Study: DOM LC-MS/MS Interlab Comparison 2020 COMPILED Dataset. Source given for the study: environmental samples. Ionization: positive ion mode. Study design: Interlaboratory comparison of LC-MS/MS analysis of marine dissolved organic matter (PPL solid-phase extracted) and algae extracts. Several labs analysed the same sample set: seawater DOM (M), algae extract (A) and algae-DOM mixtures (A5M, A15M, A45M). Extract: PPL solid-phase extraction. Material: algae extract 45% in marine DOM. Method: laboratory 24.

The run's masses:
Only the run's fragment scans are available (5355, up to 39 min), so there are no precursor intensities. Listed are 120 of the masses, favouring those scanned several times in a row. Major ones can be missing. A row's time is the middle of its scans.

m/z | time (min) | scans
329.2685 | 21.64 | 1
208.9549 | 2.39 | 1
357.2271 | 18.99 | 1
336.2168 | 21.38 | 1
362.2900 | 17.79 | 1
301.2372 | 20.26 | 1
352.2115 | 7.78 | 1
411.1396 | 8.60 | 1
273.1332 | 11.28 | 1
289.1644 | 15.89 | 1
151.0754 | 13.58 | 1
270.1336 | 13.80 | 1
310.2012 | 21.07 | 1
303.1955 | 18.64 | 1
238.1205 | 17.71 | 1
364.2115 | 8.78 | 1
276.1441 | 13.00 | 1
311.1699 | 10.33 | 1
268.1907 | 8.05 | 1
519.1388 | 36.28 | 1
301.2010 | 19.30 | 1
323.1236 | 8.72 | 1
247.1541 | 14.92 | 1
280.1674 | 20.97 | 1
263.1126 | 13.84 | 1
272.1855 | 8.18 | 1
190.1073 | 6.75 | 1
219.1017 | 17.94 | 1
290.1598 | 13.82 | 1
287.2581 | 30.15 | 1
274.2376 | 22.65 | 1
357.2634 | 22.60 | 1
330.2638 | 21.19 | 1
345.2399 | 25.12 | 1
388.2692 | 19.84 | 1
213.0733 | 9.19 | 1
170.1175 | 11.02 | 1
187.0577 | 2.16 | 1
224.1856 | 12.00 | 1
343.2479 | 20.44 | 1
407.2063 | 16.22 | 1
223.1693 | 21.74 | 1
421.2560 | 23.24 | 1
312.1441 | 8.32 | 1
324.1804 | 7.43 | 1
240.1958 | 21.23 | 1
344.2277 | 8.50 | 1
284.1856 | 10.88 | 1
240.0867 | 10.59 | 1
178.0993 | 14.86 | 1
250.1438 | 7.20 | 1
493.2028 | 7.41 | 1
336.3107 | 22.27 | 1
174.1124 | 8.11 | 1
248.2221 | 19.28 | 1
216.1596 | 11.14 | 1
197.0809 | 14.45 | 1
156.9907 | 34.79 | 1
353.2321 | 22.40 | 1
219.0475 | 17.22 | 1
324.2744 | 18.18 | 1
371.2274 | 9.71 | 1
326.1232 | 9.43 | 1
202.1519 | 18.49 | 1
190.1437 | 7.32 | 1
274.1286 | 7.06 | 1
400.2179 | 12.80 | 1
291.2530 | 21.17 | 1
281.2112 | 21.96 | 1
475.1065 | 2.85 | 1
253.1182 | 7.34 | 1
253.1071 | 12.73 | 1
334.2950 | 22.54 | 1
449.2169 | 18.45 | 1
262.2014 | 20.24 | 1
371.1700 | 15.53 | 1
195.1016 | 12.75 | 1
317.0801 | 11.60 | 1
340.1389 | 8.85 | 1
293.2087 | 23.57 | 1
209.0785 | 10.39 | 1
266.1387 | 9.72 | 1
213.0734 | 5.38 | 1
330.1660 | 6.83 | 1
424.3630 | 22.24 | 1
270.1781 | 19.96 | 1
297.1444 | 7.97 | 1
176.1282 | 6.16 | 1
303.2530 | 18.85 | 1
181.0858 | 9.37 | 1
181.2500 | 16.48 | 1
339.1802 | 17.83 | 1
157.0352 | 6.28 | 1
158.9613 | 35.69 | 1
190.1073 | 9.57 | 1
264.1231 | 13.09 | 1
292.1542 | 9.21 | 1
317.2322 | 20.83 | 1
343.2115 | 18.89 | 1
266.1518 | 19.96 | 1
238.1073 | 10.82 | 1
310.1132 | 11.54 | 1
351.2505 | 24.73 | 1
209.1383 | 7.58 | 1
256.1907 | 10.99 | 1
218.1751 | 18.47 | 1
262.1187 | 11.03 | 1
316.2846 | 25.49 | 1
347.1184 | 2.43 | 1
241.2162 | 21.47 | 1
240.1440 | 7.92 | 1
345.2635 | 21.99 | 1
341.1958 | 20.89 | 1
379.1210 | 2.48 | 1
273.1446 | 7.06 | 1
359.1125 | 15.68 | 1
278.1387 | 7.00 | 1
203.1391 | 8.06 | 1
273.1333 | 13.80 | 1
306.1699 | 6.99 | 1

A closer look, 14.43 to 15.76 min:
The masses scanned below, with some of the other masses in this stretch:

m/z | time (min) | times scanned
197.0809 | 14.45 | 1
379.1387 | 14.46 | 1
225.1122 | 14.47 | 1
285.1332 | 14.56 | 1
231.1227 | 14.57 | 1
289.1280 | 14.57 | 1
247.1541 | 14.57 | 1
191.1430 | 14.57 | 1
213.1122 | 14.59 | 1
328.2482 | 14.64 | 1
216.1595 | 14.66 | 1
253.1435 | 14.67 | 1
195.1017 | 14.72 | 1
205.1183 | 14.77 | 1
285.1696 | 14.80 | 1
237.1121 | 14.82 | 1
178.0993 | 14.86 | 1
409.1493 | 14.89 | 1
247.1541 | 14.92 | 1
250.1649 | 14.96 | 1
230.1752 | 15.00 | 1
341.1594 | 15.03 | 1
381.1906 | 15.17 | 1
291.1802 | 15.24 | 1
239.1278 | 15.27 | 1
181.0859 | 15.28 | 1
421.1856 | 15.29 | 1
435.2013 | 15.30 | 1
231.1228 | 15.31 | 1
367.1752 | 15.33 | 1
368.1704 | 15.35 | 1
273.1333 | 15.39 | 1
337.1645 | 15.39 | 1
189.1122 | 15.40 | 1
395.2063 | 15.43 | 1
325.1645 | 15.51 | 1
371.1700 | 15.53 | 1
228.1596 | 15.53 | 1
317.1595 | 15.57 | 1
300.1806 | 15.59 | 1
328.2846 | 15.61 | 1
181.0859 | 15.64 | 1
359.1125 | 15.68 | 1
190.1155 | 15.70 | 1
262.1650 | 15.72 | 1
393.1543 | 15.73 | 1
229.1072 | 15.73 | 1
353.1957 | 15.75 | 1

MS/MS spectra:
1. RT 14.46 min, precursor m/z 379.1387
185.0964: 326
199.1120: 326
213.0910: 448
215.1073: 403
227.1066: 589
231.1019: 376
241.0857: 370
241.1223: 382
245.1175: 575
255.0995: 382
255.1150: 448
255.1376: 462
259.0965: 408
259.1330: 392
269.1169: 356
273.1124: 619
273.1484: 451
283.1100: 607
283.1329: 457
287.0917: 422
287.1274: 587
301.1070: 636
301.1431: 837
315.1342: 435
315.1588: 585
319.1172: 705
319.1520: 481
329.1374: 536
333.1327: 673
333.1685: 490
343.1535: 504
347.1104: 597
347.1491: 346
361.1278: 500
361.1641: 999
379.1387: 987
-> Ion formula probably C19H23O8+. Estimated probability 0.86.
Assigned peaks:
  m/z 185.0964 C13H13O+
  m/z 199.1120 C14H15O+
  m/z 213.0910 C14H13O2+
  m/z 215.1073 C14H15O2+
  m/z 227.1066 C15H15O2+
  m/z 231.1019 C14H15O3+
  m/z 241.0857 C15H13O3+
  m/z 241.1223 C16H17O2+
  m/z 245.1175 C15H17O3+
  m/z 255.1376 C17H19O2+
  m/z 259.0965 C15H15O4+
  m/z 259.1330 C16H19O3+
  m/z 269.1169 C17H17O3+
  m/z 273.1124 C16H17O4+
  m/z 273.1484 C17H21O3+
  m/z 283.1329 C18H19O3+ (CH4O5 lost)
  m/z 287.0917 C16H15O5+ (C3H8O3 lost)
  m/z 287.1274 C17H19O4+ (C2H4O4 lost)
  m/z 301.1070 C17H17O5+ (C2H6O3 lost)
  m/z 301.1431 C18H21O4+ (CH2O4 lost)
  m/z 319.1172 C17H19O6+ (C2H4O2 lost)
  m/z 333.1327 C18H21O6+ (CH2O2 lost)
  m/z 361.1278 C19H21O7+ (H2O lost)
  m/z 379.1387 C19H23O8+ precursor

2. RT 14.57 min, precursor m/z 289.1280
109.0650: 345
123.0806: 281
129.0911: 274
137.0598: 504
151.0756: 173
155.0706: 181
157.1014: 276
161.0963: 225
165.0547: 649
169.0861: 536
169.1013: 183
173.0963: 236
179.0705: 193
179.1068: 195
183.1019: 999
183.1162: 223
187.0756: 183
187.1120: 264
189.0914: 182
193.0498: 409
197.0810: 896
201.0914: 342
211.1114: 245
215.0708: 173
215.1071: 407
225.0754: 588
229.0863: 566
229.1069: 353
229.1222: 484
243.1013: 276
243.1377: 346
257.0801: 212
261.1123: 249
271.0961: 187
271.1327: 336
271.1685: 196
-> Ion formula probably C13H21O7+. This ion alone may not settle the call. Estimated probability 0.68.
Assigned peaks:
  m/z 109.0650 C7H9O+
  m/z 123.0806 C8H11O+
  m/z 129.0911 C7H13O2+
  m/z 137.0598 C8H9O2+
  m/z 151.0756 C9H11O2+
  m/z 155.0706 C8H11O3+
  m/z 157.1014 C12H13+
  m/z 161.0963 C11H13O+
  m/z 169.0861 C9H13O3+
  m/z 173.0963 C12H13O+
  m/z 179.0705 C10H11O3+
  m/z 179.1068 C11H15O2+
  m/z 183.1019 C10H15O3+
  m/z 187.0756 C12H11O2+
  m/z 189.0914 C12H13O2+
  m/z 193.0498 C10H9O4+
  m/z 197.0810 C10H13O4+ (C3H8O3 lost)
  m/z 225.0754 C11H13O5+
  m/z 229.1069 C11H17O5+ (C2H4O2 lost)

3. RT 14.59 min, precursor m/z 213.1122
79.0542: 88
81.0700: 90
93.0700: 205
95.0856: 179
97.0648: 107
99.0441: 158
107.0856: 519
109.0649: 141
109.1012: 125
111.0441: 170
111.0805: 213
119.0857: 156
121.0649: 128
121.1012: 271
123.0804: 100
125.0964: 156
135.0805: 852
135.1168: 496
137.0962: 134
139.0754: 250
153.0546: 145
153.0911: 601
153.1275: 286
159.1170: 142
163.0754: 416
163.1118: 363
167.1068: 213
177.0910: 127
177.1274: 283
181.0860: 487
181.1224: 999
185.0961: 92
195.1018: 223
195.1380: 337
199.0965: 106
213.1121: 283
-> Ion formula C11H17O4+; adduct and structure open. Estimated probability 1.00.
Assigned peaks:
  m/z 79.0542 C6H7+
  m/z 81.0700 C6H9+
  m/z 93.0700 C7H9+
  m/z 95.0856 C7H11+
  m/z 97.0648 C6H9O+
  m/z 99.0441 C5H7O2+
  m/z 107.0856 C8H11+
  m/z 109.0649 C7H9O+
  m/z 109.1012 C8H13+
  m/z 111.0441 C6H7O2+
  m/z 111.0805 C7H11O+
  m/z 119.0857 C9H11+ (C2H6O4 lost)
  m/z 121.0649 C8H9O+ (C3H8O3 lost)
  m/z 121.1012 C9H13+ (C2H4O4 lost)
  m/z 123.0804 C8H11O+ (C3H6O3 lost)
  m/z 125.0964 C8H13O+ (C3H4O3 lost)
  m/z 135.0805 C9H11O+ (C2H6O3 lost)
  m/z 135.1168 C10H15+ (CH2O4 lost)
  m/z 137.0962 C9H13O+ (C2H4O3 lost)
  m/z 139.0754 C8H11O2+ (C3H6O2 lost)
  m/z 153.0546 C8H9O3+ (C3H8O lost)
  m/z 153.0911 C9H13O2+ (C2H4O2 lost)
  m/z 163.0754 C10H11O2+
  m/z 167.1068 C10H15O2+ (CH2O2 lost)
  m/z 177.0910 C11H13O2+ (2 H2O lost)
  m/z 181.0860 C10H13O3+ (CH4O lost)
  m/z 195.1018 C11H15O3+ (H2O lost)
  m/z 199.0965 C10H15O4+ (CH2 lost)
  m/z 213.1121 C11H17O4+ precursor

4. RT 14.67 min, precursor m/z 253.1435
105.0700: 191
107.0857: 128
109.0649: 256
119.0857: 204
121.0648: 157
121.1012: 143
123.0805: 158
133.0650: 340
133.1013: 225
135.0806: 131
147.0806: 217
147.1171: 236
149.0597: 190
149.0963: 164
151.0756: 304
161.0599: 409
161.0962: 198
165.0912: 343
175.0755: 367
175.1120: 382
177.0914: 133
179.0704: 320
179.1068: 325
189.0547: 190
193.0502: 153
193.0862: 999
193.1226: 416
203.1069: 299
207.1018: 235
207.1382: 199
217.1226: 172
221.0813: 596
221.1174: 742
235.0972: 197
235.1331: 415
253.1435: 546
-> Likely formula C14H20O4 ([M+H]+, ion C14H21O4+). Estimated probability 0.77.
Assigned peaks:
  m/z 105.0700 C8H9+
  m/z 107.0857 C8H11+
  m/z 109.0649 C7H9O+
  m/z 119.0857 C9H11+
  m/z 121.0648 C8H9O+
  m/z 121.1012 C9H13+
  m/z 123.0805 C8H11O+
  m/z 133.0650 C9H9O+
  m/z 133.1013 C10H13+
  m/z 135.0806 C9H11O+
  m/z 147.0806 C10H11O+
  m/z 147.1171 C11H15+
  m/z 149.0597 C9H9O2+
  m/z 149.0963 C10H13O+
  m/z 151.0756 C9H11O2+
  m/z 161.0962 C11H13O+ (C3H8O3 lost)
  m/z 165.0912 C10H13O2+ (C4H8O2 lost)
  m/z 175.0755 C11H11O2+
  m/z 175.1120 C12H15O+ (C2H6O3 lost)
  m/z 177.0914 C11H13O2+ (C3H8O2 lost)
  m/z 179.0704 C10H11O3+ (C4H10O lost)
  m/z 179.1068 C11H15O2+ (C3H6O2 lost)
  m/z 193.0862 C11H13O3+ (C3H8O lost)
  m/z 193.1226 C12H17O2+ (C2H4O2 lost)
  m/z 203.1069 C13H15O2+
  m/z 207.1018 C12H15O3+ (C2H6O lost)
  m/z 207.1382 C13H19O2+ (CH2O2 lost)
  m/z 217.1226 C14H17O2+ (2 H2O lost)
  m/z 221.1174 C13H17O3+ (CH4O lost)
  m/z 235.1331 C14H19O3+ (H2O lost)
  m/z 253.1435 C14H21O4+ precursor

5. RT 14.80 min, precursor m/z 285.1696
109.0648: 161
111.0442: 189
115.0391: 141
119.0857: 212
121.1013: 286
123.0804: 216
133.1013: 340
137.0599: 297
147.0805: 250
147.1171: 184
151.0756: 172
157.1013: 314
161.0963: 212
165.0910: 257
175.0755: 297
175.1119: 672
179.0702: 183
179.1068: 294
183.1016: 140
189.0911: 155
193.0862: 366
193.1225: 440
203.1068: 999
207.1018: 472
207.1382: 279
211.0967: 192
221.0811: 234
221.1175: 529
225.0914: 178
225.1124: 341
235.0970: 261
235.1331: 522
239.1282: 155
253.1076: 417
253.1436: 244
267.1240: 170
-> Likely formula C15H24O5 ([M+H]+, ion C15H25O5+). Estimated probability 0.88.
Assigned peaks:
  m/z 109.0648 C7H9O+
  m/z 111.0442 C6H7O2+
  m/z 115.0391 C5H7O3+
  m/z 119.0857 C9H11+
  m/z 121.1013 C9H13+
  m/z 123.0804 C8H11O+
  m/z 133.1013 C10H13+
  m/z 137.0599 C8H9O2+
  m/z 147.0805 C10H11O+
  m/z 147.1171 C11H15+
  m/z 151.0756 C9H11O2+
  m/z 157.1013 C12H13+
  m/z 165.0910 C10H13O2+
  m/z 175.1119 C12H15O+
  m/z 179.1068 C11H15O2+
  m/z 183.1016 C10H15O3+
  m/z 189.0911 C12H13O2+
  m/z 193.1225 C12H17O2+ (C3H8O3 lost)
  m/z 203.1068 C13H15O2+
  m/z 207.1018 C12H15O3+
  m/z 207.1382 C13H19O2+ (C2H6O3 lost)
  m/z 211.0967 C11H15O4+ (C4H10O lost)
  m/z 221.1175 C13H17O3+
  m/z 225.1124 C12H17O4+ (C3H8O lost)
  m/z 235.1331 C14H19O3+
  m/z 239.1282 C13H19O4+ (C2H6O lost)
  m/z 253.1436 C14H21O4+ (CH4O lost)

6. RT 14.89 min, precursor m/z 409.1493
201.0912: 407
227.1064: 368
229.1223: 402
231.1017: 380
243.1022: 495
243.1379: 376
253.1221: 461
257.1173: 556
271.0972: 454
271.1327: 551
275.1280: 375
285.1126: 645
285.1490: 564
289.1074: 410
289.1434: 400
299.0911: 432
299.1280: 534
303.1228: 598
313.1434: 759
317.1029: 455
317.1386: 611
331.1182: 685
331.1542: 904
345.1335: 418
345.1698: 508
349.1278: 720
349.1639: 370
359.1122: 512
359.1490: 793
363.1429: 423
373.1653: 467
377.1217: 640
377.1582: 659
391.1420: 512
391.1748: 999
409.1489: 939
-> Likely formula C20H24O9 ([M+H]+, ion C20H25O9+). Estimated probability 0.87.
Assigned peaks:
  m/z 201.0912 C13H13O2+
  m/z 227.1064 C15H15O2+
  m/z 229.1223 C15H17O2+
  m/z 231.1017 C14H15O3+
  m/z 243.1022 C15H15O3+
  m/z 243.1379 C16H19O2+
  m/z 253.1221 C17H17O2+
  m/z 257.1173 C16H17O3+
  m/z 271.0972 C16H15O4+
  m/z 271.1327 C17H19O3+
  m/z 275.1280 C16H19O4+
  m/z 285.1126 C17H17O4+
  m/z 285.1490 C18H21O3+
  m/z 289.1074 C16H17O5+
  m/z 289.1434 C17H21O4+
  m/z 299.0911 C17H15O5+
  m/z 299.1280 C18H19O4+
  m/z 303.1228 C17H19O5+
  m/z 313.1434 C19H21O4+ (CH4O5 lost)
  m/z 317.1029 C17H17O6+ (C3H8O3 lost)
  m/z 317.1386 C18H21O5+ (C2H4O4 lost)
  m/z 331.1182 C18H19O6+ (C2H6O3 lost)
  m/z 331.1542 C19H23O5+ (CH2O4 lost)
  m/z 345.1335 C19H21O6+ (CH2O2 + H2O lost)
  m/z 349.1278 C18H21O7+ (C2H4O2 lost)
  m/z 359.1122 C19H19O7+
  m/z 409.1489 C20H25O9+ precursor

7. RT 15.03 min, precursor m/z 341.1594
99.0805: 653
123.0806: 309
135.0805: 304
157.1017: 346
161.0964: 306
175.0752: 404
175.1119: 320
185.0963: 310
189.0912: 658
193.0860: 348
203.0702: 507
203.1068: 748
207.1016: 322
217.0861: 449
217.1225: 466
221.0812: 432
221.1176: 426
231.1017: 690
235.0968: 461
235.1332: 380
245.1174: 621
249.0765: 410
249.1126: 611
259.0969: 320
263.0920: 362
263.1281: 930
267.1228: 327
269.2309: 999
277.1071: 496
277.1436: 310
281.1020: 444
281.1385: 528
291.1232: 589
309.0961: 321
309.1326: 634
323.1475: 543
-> Likely formula C17H24O7 ([M+H]+, ion C17H25O7+). Estimated probability 0.94.
Assigned peaks:
  m/z 99.0805 C6H11O+
  m/z 123.0806 C8H11O+
  m/z 135.0805 C9H11O+
  m/z 157.1017 C12H13+
  m/z 161.0964 C11H13O+
  m/z 175.0752 C11H11O2+
  m/z 175.1119 C12H15O+
  m/z 185.0963 C13H13O+
  m/z 189.0912 C12H13O2+
  m/z 193.0860 C11H13O3+
  m/z 203.1068 C13H15O2+
  m/z 207.1016 C12H15O3+
  m/z 217.1225 C14H17O2+
  m/z 221.0812 C12H13O4+
  m/z 221.1176 C13H17O3+
  m/z 231.1017 C14H15O3+
  m/z 235.0968 C13H15O4+
  m/z 235.1332 C14H19O3+
  m/z 245.1174 C15H17O3+
  m/z 249.1126 C14H17O4+ (C3H8O3 lost)
  m/z 259.0969 C15H15O4+
  m/z 263.0920 C14H15O5+
  m/z 263.1281 C15H19O4+ (C2H6O3 lost)
  m/z 267.1228 C14H19O5+ (C3H6O2 lost)
  m/z 277.1071 C15H17O5+
  m/z 277.1436 C16H21O4+ (CH2O2 + H2O lost)
  m/z 281.1020 C14H17O6+ (C3H8O lost)
  m/z 281.1385 C15H21O5+ (C2H4O2 lost)
  m/z 291.1232 C16H19O5+
  m/z 309.1326 C16H21O6+ (CH4O lost)

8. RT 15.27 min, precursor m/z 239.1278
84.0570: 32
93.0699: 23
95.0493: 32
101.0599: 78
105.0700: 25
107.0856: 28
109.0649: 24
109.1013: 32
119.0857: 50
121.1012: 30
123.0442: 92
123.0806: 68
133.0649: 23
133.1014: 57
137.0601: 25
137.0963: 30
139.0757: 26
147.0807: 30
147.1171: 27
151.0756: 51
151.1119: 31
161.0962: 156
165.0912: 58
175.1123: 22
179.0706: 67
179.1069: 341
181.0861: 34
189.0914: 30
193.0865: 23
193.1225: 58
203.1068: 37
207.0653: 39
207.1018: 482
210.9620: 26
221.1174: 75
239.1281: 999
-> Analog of Methyl jasmonate (CCC=CCC1C(=O)CCC1CC(=O)OC); mass difference +13.9793, +O -H2. That gives C13H18O4 ([M+H]+). The scaffold is a hypothesis.
Assigned peaks:
  m/z 93.0699 C7H9+
  m/z 95.0493 C6H7O+
  m/z 105.0700 C8H9+
  m/z 107.0856 C8H11+
  m/z 109.0649 C7H9O+
  m/z 109.1013 C8H13+
  m/z 119.0857 C9H11+
  m/z 121.1012 C9H13+
  m/z 123.0442 C7H7O2+
  m/z 123.0806 C8H11O+
  m/z 133.0649 C9H9O+
  m/z 133.1014 C10H13+
  m/z 137.0601 C8H9O2+
  m/z 137.0963 C9H13O+
  m/z 147.0807 C10H11O+ (C3H8O3 lost)
  m/z 147.1171 C11H15+ (C2H4O4 lost)
  m/z 151.0756 C9H11O2+ (C4H8O2 lost)
  m/z 151.1119 C10H15O+ (C3H4O3 lost)
  m/z 161.0962 C11H13O+ (C2H6O3 lost)
  m/z 165.0912 C10H13O2+ (C3H6O2 lost)
  m/z 175.1123 C12H15O+ (CH2O2 + H2O lost)
  m/z 179.0706 C10H11O3+ (C3H8O lost)
  m/z 179.1069 C11H15O2+ (C2H4O2 lost)
  m/z 189.0914 C12H13O2+
  m/z 193.1225 C12H17O2+ (CH2O2 lost)
  m/z 203.1068 C13H15O2+ (2 H2O lost)
  m/z 207.1018 C12H15O3+ (CH4O lost)
  m/z 221.1174 C13H17O3+ (H2O lost)
  m/z 239.1281 C13H19O4+ precursor

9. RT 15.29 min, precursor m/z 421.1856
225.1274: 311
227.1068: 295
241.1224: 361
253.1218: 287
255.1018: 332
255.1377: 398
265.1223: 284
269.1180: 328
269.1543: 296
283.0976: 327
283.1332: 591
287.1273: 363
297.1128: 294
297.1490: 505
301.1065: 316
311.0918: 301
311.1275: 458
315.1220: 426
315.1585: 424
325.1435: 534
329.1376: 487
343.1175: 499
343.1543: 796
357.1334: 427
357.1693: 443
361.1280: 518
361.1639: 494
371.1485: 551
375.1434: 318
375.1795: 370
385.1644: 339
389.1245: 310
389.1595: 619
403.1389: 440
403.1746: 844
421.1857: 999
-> Likely formula C22H28O8 ([M+H]+, ion C22H29O8+). Estimated probability 0.93.
Assigned peaks:
  m/z 225.1274 C16H17O+
  m/z 227.1068 C15H15O2+
  m/z 241.1224 C16H17O2+
  m/z 253.1218 C17H17O2+
  m/z 255.1018 C16H15O3+
  m/z 255.1377 C17H19O2+
  m/z 269.1180 C17H17O3+
  m/z 269.1543 C18H21O2+
  m/z 283.1332 C18H19O3+
  m/z 287.1273 C17H19O4+
  m/z 297.1490 C19H21O3+
  m/z 301.1065 C17H17O5+
  m/z 311.1275 C19H19O4+
  m/z 315.1220 C18H19O5+
  m/z 315.1585 C19H23O4+
  m/z 325.1435 C20H21O4+
  m/z 343.1175 C19H19O6+
  m/z 343.1543 C20H23O5+ (C2H6O3 lost)
  m/z 357.1334 C20H21O6+
  m/z 357.1693 C21H25O5+ (CH2O2 + H2O lost)
  m/z 361.1280 C19H21O7+ (C3H8O lost)
  m/z 361.1639 C20H25O6+ (C2H4O2 lost)
  m/z 371.1485 C21H23O6+
  m/z 375.1434 C20H23O7+ (C2H6O lost)
  m/z 375.1795 C21H27O6+ (CH2O2 lost)
  m/z 385.1644 C22H25O6+ (2 H2O lost)
  m/z 389.1595 C21H25O7+ (CH4O lost)
  m/z 403.1746 C22H27O7+ (H2O lost)
  m/z 421.1857 C22H29O8+ precursor

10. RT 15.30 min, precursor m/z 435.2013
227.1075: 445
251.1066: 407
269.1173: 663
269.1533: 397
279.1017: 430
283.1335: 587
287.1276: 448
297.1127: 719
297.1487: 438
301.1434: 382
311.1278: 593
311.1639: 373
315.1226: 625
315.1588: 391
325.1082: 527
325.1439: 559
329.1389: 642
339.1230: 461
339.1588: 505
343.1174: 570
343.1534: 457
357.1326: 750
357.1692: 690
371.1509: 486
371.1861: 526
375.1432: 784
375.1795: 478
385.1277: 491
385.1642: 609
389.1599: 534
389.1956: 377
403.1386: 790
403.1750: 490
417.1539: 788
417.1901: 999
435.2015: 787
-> Ion formula C23H31O8+; adduct and structure open. Estimated probability 0.93.
Assigned peaks:
  m/z 227.1075 C15H15O2+
  m/z 269.1173 C17H17O3+
  m/z 269.1533 C18H21O2+
  m/z 283.1335 C18H19O3+
  m/z 287.1276 C17H19O4+
  m/z 297.1487 C19H21O3+
  m/z 301.1434 C18H21O4+
  m/z 311.1639 C20H23O3+
  m/z 315.1226 C18H19O5+
  m/z 315.1588 C19H23O4+
  m/z 325.1439 C20H21O4+
  m/z 329.1389 C19H21O5+
  m/z 339.1230 C20H19O5+
  m/z 339.1588 C21H23O4+
  m/z 343.1534 C20H23O5+ (C3H8O3 lost)
  m/z 357.1326 C20H21O6+
  m/z 357.1692 C21H25O5+ (C2H6O3 lost)
  m/z 371.1861 C22H27O5+ (CH2O2 + H2O lost)
  m/z 375.1432 C20H23O7+ (C3H8O lost)
  m/z 375.1795 C21H27O6+ (C2H4O2 lost)
  m/z 385.1642 C22H25O6+
  m/z 389.1599 C21H25O7+ (C2H6O lost)
  m/z 389.1956 C22H29O6+ (CH2O2 lost)
  m/z 403.1750 C22H27O7+ (CH4O lost)
  m/z 417.1901 C23H29O7+ (H2O lost)
  m/z 435.2015 C23H31O8+ precursor

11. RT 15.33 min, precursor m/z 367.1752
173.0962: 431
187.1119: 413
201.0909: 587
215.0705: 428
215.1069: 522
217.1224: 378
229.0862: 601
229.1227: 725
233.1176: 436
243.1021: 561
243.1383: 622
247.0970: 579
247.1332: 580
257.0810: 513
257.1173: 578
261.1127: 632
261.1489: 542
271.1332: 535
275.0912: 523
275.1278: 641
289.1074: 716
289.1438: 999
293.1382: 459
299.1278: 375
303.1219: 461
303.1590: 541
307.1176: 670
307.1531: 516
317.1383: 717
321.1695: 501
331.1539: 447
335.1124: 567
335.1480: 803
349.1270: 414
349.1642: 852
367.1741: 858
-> Likely formula C19H26O7 ([M+H]+, ion C19H27O7+). Estimated probability 0.95.
Assigned peaks:
  m/z 173.0962 C12H13O+
  m/z 187.1119 C13H15O+
  m/z 201.0909 C13H13O2+
  m/z 215.1069 C14H15O2+
  m/z 217.1224 C14H17O2+
  m/z 229.1227 C15H17O2+
  m/z 233.1176 C14H17O3+
  m/z 243.1383 C16H19O2+
  m/z 247.0970 C14H15O4+
  m/z 247.1332 C15H19O3+
  m/z 257.1173 C16H17O3+
  m/z 261.1127 C15H17O4+
  m/z 261.1489 C16H21O3+
  m/z 271.1332 C17H19O3+
  m/z 275.1278 C16H19O4+ (C3H8O3 lost)
  m/z 289.1074 C16H17O5+
  m/z 289.1438 C17H21O4+ (C2H6O3 lost)
  m/z 293.1382 C16H21O5+ (C3H6O2 lost)
  m/z 299.1278 C18H19O4+
  m/z 303.1219 C17H19O5+
  m/z 303.1590 C18H23O4+ (CH2O2 + H2O lost)
  m/z 307.1176 C16H19O6+ (C3H8O lost)
  m/z 317.1383 C18H21O5+
  m/z 321.1695 C18H25O5+ (CH2O2 lost)
  m/z 331.1539 C19H23O5+ (2 H2O lost)
  m/z 349.1642 C19H25O6+ (H2O lost)
  m/z 367.1741 C19H27O7+ precursor

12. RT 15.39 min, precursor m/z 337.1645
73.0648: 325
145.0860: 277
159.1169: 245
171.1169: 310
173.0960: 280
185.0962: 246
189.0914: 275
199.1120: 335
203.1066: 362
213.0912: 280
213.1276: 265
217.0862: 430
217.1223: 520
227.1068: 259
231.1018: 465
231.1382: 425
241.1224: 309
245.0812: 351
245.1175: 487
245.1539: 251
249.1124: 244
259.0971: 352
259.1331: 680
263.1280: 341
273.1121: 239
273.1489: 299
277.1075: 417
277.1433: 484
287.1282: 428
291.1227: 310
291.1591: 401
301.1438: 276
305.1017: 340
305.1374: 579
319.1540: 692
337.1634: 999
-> Likely formula C18H24O6 ([M+H]+, ion C18H25O6+). Estimated probability 0.94.
Assigned peaks:
  m/z 73.0648 C4H9O+
  m/z 145.0860 C7H13O3+
  m/z 159.1169 C12H15+
  m/z 171.1169 C13H15+
  m/z 173.0960 C12H13O+
  m/z 185.0962 C13H13O+
  m/z 189.0914 C12H13O2+
  m/z 199.1120 C14H15O+
  m/z 203.1066 C13H15O2+
  m/z 213.1276 C15H17O+
  m/z 217.0862 C13H13O3+
  m/z 217.1223 C14H17O2+
  m/z 227.1068 C15H15O2+
  m/z 231.1018 C14H15O3+
  m/z 231.1382 C15H19O2+
  m/z 241.1224 C16H17O2+
  m/z 245.1175 C15H17O3+ (C3H8O3 lost)
  m/z 245.1539 C16H21O2+ (C2H4O4 lost)
  m/z 249.1124 C14H17O4+ (C4H8O2 lost)
  m/z 259.0971 C15H15O4+
  m/z 259.1331 C16H19O3+ (C2H6O3 lost)
  m/z 263.1280 C15H19O4+ (C3H6O2 lost)
  m/z 273.1121 C16H17O4+
  m/z 273.1489 C17H21O3+ (CH2O2 + H2O lost)
  m/z 277.1075 C15H17O5+ (C3H8O lost)
  m/z 277.1433 C16H21O4+ (C2H4O2 lost)
  m/z 287.1282 C17H19O4+
  m/z 291.1227 C16H19O5+ (C2H6O lost)
  m/z 291.1591 C17H23O4+ (CH2O2 lost)
  m/z 301.1438 C18H21O4+ (2 H2O lost)
  m/z 319.1540 C18H23O5+ (H2O lost)
  m/z 337.1634 C18H25O6+ precursor

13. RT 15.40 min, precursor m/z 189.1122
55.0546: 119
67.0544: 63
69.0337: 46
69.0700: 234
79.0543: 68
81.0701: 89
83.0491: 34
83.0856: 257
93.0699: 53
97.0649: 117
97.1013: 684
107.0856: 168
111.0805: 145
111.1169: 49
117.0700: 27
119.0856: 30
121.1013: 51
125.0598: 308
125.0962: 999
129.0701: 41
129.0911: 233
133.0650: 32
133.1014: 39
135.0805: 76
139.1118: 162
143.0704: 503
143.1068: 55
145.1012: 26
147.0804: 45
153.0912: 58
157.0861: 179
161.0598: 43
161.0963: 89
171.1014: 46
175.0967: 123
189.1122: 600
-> Tentative: Azelaic acid (C9H16O4, [M+H]+), O=C(O)CCCCCCCC(=O)O, or a close isomer. Compound class: Fatty Acyls.
Assigned peaks:
  m/z 55.0546 C4H7+
  m/z 67.0544 C5H7+
  m/z 69.0337 C4H5O+
  m/z 69.0700 C5H9+
  m/z 79.0543 C6H7+
  m/z 81.0701 C6H9+
  m/z 83.0491 C5H7O+
  m/z 83.0856 C6H11+
  m/z 93.0699 C7H9+
  m/z 97.1013 C7H13+ (C2H4O4 lost)
  m/z 107.0856 C8H11+
  m/z 111.0805 C7H11O+ (C2H6O3 lost)
  m/z 117.0700 C9H9+
  m/z 125.0962 C8H13O+ (CH2O2 + H2O lost)
  m/z 135.0805 C9H11O+ (3 H2O lost)
  m/z 143.1068 C8H15O2+ (CH2O2 lost)
  m/z 153.0912 C9H13O2+ (2 H2O lost)
  m/z 171.1014 C9H15O3+ (H2O lost)
  m/z 189.1122 C9H17O4+ precursor

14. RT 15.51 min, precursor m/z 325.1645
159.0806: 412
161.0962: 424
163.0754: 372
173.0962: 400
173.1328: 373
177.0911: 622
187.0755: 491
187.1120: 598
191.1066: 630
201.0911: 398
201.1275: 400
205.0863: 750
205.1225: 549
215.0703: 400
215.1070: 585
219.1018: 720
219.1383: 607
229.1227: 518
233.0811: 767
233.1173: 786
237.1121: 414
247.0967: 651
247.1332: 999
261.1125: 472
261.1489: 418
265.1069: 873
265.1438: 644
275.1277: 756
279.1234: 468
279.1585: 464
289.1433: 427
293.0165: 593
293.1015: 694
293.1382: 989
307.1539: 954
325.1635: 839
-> Likely formula C17H24O6 ([M+H]+, ion C17H25O6+). Estimated probability 0.86.
Assigned peaks:
  m/z 159.0806 C11H11O+
  m/z 161.0962 C11H13O+
  m/z 163.0754 C10H11O2+
  m/z 173.0962 C12H13O+
  m/z 173.1328 C13H17+
  m/z 177.0911 C11H13O2+
  m/z 187.1120 C13H15O+
  m/z 191.1066 C12H15O2+
  m/z 201.1275 C14H17O+
  m/z 205.0863 C12H13O3+
  m/z 205.1225 C13H17O2+
  m/z 215.1070 C14H15O2+
  m/z 219.1018 C13H15O3+
  m/z 219.1383 C14H19O2+
  m/z 229.1227 C15H17O2+
  m/z 233.1173 C14H17O3+ (C3H8O3 lost)
  m/z 237.1121 C13H17O4+ (C4H8O2 lost)
  m/z 247.0967 C14H15O4+
  m/z 247.1332 C15H19O3+ (C2H6O3 lost)
  m/z 261.1125 C15H17O4+
  m/z 261.1489 C16H21O3+ (CH2O2 + H2O lost)
  m/z 265.1069 C14H17O5+ (C3H8O lost)
  m/z 265.1438 C15H21O4+ (C2H4O2 lost)
  m/z 275.1277 C16H19O4+
  m/z 279.1234 C15H19O5+ (C2H6O lost)
  m/z 279.1585 C16H23O4+ (CH2O2 lost)
  m/z 289.1433 C17H21O4+ (2 H2O lost)
  m/z 293.1382 C16H21O5+ (CH4O lost)
  m/z 307.1539 C17H23O5+ (H2O lost)
  m/z 325.1635 C17H25O6+ precursor

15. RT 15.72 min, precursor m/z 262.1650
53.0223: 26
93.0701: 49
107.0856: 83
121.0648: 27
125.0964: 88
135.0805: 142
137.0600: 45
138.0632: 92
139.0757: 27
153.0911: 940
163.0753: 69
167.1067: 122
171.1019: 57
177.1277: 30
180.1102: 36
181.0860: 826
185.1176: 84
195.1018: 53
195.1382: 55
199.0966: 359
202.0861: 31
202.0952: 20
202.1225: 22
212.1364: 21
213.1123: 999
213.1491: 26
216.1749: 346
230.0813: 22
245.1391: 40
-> Likely formula C12H20O5 ([M+NH4]+, ion C12H24NO5+). Estimated probability 0.97.
Assigned peaks:
  m/z 93.0701 C7H9+
  m/z 107.0856 C8H11+
  m/z 125.0964 C8H13O+
  m/z 135.0805 C9H11O+
  m/z 137.0600 C8H9O2+
  m/z 153.0911 C9H13O2+
  m/z 163.0753 C10H11O2+
  m/z 167.1067 C10H15O2+
  m/z 171.1019 C9H15O3+ (C3H9NO2 lost)
  m/z 181.0860 C10H13O3+
  m/z 185.1176 C10H17O3+ (C2H7NO2 lost)
  m/z 195.1018 C11H15O3+
  m/z 199.0966 C10H15O4+
  m/z 213.1123 C11H17O4+
  m/z 245.1391 C12H21O5+ (NH3 lost)
Ranked candidates for C12H20O5 [M+NH4]+:
  dimethyl 4-oxodecanedioate, COC(=O)CCCCCC(=O)CCC(=O)OC (0.42)
  dimethyl 5-oxodecanedioate, COC(=O)CCCCC(=O)CCCC(=O)OC (0.04)
  something else (0.54)

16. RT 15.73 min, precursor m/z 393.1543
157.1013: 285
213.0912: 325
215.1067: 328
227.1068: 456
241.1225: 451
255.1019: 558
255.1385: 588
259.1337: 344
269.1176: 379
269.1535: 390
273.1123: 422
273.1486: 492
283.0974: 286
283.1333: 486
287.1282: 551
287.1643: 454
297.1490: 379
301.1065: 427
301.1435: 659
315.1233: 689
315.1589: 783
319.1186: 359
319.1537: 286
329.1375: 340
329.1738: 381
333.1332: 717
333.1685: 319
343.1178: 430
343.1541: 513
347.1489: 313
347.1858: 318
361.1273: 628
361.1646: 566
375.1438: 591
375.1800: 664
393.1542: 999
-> Likely formula C20H24O8 ([M+H]+, ion C20H25O8+). Estimated probability 0.86.
Assigned peaks:
  m/z 157.1013 C12H13+
  m/z 213.0912 C14H13O2+
  m/z 215.1067 C14H15O2+
  m/z 227.1068 C15H15O2+
  m/z 241.1225 C16H17O2+
  m/z 255.1019 C16H15O3+
  m/z 255.1385 C17H19O2+
  m/z 259.1337 C16H19O3+
  m/z 269.1176 C17H17O3+
  m/z 269.1535 C18H21O2+
  m/z 273.1123 C16H17O4+
  m/z 273.1486 C17H21O3+
  m/z 283.0974 C17H15O4+
  m/z 283.1333 C18H19O3+
  m/z 287.1282 C17H19O4+
  m/z 287.1643 C18H23O3+
  m/z 297.1490 C19H21O3+ (CH4O5 lost)
  m/z 301.1065 C17H17O5+ (C3H8O3 lost)
  m/z 301.1435 C18H21O4+ (C2H4O4 lost)
  m/z 315.1233 C18H19O5+ (C2H6O3 lost)
  m/z 315.1589 C19H23O4+ (CH2O4 lost)
  m/z 319.1186 C17H19O6+ (C3H6O2 lost)
  m/z 319.1537 C18H23O5+ (C2H2O3 lost)
  m/z 333.1332 C18H21O6+ (C2H4O2 lost)
  m/z 343.1178 C19H19O6+
  m/z 347.1489 C19H23O6+ (CH2O2 lost)
  m/z 375.1438 C20H23O7+ (H2O lost)
  m/z 393.1542 C20H25O8+ precursor

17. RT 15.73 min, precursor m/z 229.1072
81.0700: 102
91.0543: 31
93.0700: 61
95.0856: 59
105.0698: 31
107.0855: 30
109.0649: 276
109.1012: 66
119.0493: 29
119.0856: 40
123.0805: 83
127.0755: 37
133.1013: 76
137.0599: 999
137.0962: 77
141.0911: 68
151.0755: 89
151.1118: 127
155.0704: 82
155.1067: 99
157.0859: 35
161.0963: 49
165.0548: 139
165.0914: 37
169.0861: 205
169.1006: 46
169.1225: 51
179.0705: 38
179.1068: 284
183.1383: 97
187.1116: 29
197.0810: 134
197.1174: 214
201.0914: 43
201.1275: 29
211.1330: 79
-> Likely formula C11H16O5 ([M+H]+, ion C11H17O5+). Estimated probability 0.86.
Assigned peaks:
  m/z 81.0700 C6H9+
  m/z 93.0700 C7H9+
  m/z 95.0856 C7H11+
  m/z 109.0649 C7H9O+
  m/z 109.1012 C8H13+
  m/z 119.0856 C9H11+
  m/z 123.0805 C8H11O+
  m/z 133.1013 C10H13+ (CH4O5 lost)
  m/z 137.0599 C8H9O2+ (C3H8O3 lost)
  m/z 137.0962 C9H13O+ (C2H4O4 lost)
  m/z 141.0911 C8H13O2+ (C3H4O3 lost)
  m/z 151.0755 C9H11O2+ (C2H6O3 lost)
  m/z 151.1118 C10H15O+ (CH2O4 lost)
  m/z 155.0704 C8H11O3+ (C3H6O2 lost)
  m/z 155.1067 C9H15O2+ (C2H2O3 lost)
  m/z 165.0548 C9H9O3+
  m/z 169.0861 C9H13O3+ (C2H4O2 lost)
  m/z 197.0810 C10H13O4+ (CH4O lost)

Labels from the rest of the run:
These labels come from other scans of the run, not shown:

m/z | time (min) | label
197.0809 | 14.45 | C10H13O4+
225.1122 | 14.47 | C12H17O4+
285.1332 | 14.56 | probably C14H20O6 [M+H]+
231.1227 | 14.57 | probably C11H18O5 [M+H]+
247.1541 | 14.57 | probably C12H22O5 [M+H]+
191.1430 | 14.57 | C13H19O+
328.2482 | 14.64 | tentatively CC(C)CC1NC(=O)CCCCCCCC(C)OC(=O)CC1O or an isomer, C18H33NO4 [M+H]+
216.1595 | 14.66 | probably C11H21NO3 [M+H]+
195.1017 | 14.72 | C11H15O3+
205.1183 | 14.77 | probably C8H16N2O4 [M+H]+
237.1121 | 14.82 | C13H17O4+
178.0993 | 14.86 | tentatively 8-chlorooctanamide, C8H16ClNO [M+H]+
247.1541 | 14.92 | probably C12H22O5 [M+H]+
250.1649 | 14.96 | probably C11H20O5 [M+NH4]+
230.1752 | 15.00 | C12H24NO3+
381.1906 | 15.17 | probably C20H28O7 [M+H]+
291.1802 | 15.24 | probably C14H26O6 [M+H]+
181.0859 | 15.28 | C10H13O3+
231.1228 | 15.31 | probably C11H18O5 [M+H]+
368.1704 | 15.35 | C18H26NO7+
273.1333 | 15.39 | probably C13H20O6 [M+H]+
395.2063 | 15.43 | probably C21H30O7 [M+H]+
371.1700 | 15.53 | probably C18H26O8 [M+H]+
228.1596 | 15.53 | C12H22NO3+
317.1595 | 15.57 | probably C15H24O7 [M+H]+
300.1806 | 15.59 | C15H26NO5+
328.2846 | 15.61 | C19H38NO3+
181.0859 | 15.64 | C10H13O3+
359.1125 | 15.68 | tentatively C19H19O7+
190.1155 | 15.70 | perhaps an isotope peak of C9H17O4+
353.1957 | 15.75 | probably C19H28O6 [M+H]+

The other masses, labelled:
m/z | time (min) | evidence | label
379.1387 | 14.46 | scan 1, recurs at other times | tentatively C19H23O8+ (perhaps background, or a peak's tail)
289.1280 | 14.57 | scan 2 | tentatively C13H21O7+
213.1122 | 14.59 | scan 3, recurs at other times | C11H17O4+ (perhaps background, or a peak's tail)
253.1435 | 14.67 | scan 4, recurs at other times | probably C14H20O4 [M+H]+ (perhaps background, or a peak's tail)
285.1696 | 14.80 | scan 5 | probably C15H24O5 [M+H]+
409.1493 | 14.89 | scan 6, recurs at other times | probably C20H24O9 [M+H]+ (perhaps background, or a peak's tail)
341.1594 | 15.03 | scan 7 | probably C17H24O7 [M+H]+
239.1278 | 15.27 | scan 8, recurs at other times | probably C13H18O4 [M+H]+ (perhaps background, or a peak's tail)
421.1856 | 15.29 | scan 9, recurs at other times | probably C22H28O8 [M+H]+ (perhaps background, or a peak's tail)
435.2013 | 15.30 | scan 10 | C23H31O8+
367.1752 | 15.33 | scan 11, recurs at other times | probably C19H26O7 [M+H]+ (perhaps background, or a peak's tail)
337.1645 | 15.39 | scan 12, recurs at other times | probably C18H24O6 [M+H]+ (perhaps background, or a peak's tail)
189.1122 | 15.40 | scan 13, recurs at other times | tentatively Azelaic acid or an isomer, C9H16O4 [M+H]+ (perhaps background, or a peak's tail)
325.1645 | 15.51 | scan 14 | probably C17H24O6 [M+H]+
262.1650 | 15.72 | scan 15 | probably C12H20O5 [M+NH4]+
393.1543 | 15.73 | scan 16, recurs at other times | probably C20H24O8 [M+H]+ (perhaps background, or a peak's tail)
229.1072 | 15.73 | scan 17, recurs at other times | probably C11H16O5 [M+H]+ (perhaps background, or a peak's tail)